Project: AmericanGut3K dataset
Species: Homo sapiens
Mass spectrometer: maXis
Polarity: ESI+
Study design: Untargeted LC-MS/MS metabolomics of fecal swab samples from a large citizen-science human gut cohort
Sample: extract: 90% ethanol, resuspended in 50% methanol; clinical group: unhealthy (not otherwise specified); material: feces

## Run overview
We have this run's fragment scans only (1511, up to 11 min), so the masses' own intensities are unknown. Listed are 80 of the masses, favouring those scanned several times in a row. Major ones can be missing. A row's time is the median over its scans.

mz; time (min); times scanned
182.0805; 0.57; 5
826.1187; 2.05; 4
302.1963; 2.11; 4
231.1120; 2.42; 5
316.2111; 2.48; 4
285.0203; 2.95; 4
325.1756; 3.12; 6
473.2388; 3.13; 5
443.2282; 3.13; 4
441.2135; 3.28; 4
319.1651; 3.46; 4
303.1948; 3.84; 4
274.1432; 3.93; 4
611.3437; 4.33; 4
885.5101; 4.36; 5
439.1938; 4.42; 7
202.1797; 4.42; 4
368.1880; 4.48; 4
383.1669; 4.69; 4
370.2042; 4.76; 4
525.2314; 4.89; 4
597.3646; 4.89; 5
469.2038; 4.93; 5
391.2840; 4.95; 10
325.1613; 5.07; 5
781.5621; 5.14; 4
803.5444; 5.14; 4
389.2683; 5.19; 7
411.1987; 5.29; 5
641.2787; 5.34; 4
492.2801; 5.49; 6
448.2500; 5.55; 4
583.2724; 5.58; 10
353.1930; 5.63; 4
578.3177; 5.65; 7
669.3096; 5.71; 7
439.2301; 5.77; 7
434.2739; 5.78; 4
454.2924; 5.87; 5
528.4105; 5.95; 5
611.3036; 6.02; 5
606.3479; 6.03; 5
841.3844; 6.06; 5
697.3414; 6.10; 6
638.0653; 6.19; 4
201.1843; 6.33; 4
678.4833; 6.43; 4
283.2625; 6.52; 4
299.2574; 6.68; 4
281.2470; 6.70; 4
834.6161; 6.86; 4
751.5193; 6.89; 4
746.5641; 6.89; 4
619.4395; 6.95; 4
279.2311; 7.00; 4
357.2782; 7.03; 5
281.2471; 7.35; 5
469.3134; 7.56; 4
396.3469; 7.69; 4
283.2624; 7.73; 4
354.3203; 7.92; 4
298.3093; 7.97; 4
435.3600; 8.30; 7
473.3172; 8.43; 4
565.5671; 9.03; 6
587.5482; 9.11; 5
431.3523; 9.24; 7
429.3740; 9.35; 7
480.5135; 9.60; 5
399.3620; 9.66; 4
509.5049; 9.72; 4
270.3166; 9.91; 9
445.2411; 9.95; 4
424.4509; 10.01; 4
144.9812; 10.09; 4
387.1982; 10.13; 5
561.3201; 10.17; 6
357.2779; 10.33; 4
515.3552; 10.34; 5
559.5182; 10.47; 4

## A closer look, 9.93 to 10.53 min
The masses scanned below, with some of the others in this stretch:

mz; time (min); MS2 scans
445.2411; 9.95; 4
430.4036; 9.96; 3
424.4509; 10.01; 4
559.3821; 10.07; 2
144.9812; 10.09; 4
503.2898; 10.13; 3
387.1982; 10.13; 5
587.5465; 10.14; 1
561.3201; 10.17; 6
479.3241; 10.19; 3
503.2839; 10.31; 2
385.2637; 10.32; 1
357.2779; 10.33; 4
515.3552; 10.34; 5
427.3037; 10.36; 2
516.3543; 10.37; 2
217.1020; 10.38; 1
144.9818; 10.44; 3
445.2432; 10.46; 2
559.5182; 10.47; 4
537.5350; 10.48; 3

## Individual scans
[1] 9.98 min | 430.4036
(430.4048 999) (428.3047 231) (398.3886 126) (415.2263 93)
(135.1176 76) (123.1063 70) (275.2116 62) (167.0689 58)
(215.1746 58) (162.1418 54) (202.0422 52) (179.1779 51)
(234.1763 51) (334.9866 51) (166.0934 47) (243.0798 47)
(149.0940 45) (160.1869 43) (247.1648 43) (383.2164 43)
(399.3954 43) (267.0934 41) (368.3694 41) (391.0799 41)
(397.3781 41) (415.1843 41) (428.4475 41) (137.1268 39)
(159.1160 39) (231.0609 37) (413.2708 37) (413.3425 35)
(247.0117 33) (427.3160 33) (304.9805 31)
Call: Ion formula probably C29H52NO+. This scan alone may not settle the call.

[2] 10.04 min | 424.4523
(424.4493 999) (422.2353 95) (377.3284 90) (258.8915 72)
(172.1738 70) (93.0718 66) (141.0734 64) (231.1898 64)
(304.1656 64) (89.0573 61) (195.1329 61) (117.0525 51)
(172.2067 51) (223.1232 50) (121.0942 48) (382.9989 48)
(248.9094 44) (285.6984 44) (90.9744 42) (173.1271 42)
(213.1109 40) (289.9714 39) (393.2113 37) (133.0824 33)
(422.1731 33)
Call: Ion formula probably C28H58NO+. This scan alone may not settle the call.

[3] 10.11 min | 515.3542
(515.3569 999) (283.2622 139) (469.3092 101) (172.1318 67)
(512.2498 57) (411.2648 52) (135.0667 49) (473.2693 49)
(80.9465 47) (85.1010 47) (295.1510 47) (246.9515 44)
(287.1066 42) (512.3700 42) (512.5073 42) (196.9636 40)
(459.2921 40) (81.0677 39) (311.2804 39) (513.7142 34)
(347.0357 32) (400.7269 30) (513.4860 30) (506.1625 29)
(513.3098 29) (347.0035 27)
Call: Ion formula probably C28H51O8+. This scan alone may not settle the call.

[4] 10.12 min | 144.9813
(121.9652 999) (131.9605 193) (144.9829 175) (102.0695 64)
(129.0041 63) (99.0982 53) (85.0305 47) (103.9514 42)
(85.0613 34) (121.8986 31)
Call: Likely inorganic or metal-containing ion.

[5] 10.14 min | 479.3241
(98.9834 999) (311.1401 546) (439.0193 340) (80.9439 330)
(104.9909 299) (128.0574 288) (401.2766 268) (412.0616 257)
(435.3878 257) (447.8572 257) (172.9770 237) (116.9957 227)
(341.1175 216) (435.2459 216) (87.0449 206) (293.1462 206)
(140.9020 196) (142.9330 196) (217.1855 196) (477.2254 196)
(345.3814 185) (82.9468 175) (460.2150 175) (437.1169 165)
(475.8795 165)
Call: Neutral losses: C6H6 to 401.2766. Fragments with one fitting formula: 87.0449 C4H7O2+. No formula scored well. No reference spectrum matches.

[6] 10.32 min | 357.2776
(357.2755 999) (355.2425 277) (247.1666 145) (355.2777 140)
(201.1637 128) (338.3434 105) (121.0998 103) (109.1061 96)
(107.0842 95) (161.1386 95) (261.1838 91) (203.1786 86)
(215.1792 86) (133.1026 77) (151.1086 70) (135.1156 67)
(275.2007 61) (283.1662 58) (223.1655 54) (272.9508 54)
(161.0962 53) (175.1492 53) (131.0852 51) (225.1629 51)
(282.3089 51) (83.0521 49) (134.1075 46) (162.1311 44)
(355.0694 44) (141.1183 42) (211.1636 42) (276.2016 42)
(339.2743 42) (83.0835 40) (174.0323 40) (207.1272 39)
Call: The ion is C24H37O2+. This scan alone may not settle the call.

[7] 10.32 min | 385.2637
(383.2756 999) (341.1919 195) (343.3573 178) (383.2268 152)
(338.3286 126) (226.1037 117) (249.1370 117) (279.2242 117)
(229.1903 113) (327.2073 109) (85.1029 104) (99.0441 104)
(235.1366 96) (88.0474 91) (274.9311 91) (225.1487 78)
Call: Ion formula probably C27H33N2+. This scan alone may not settle the call.

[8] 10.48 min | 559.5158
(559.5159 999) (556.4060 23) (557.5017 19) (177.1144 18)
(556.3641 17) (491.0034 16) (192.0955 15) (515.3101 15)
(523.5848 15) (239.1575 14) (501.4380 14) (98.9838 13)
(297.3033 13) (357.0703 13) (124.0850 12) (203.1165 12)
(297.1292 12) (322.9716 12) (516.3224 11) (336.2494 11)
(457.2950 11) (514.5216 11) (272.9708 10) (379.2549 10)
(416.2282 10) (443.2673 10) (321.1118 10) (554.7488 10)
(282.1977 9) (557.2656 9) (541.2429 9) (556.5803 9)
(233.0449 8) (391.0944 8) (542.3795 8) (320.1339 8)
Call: Ion formula probably C34H68N2NaO2+. Another ion of the same compound would help confirm this.

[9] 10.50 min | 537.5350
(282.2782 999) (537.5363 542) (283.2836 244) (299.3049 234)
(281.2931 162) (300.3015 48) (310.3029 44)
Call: [M+H]+ of C34H68N2O2; a weak lead is N-[2-(hexadecanoylamino)ethyl]hexadecanamide, CCCCCCCCCCCCCCCC(=O)NCCNC(=O)CCCCCCCCCCCCCCC or something close to it. Likely class: Fatty Acyls.
Fragment ions:
537.5363 = C34H69N2O2+ precursor
299.3049 = C18H39N2O+
282.2782 = C18H36NO+
281.2931 = C18H37N2+

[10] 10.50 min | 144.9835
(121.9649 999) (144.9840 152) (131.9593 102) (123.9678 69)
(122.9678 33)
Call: Ion formula probably C5H2N2NaS+. This scan alone may not settle the call. Some main peaks are unassigned, so the spectrum may be mixed.

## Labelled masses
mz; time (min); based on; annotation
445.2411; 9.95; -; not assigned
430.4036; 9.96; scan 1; tentatively C29H52NO+
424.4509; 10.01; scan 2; tentatively C28H58NO+
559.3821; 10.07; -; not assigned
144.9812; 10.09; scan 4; probably an inorganic or metal-containing ion
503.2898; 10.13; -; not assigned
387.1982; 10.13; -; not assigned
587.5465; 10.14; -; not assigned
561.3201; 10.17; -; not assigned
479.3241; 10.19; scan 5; not assigned
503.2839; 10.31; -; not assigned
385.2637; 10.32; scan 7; tentatively C27H33N2+
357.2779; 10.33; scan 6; probably C24H37O2+
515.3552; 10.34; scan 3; tentatively C28H51O8+
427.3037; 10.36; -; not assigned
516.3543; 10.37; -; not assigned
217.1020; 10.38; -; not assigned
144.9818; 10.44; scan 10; tentatively C5H2N2NaS+ (the spectrum may be mixed)
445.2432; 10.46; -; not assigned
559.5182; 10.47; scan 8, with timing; probably [M+Na]+ of the molecule that gives 537.5350 (tentatively N-[2-(hexadecanoylamino)ethyl]hexadecanamide or an isomer), usually a lab contaminant
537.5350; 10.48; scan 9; tentatively N-[2-(hexadecanoylamino)ethyl]hexadecanamide or an isomer, C34H68N2O2 [M+H]+, usually a lab contaminant

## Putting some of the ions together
- At 10.48 min, 2 masses probably come from one molecule, tentatively N-[2-(hexadecanoylamino)ethyl]hexadecanamide or an isomer (C34H68N2O2), usually a lab contaminant: 537.5350 [M+H]+ and 559.5182 [M+Na]+.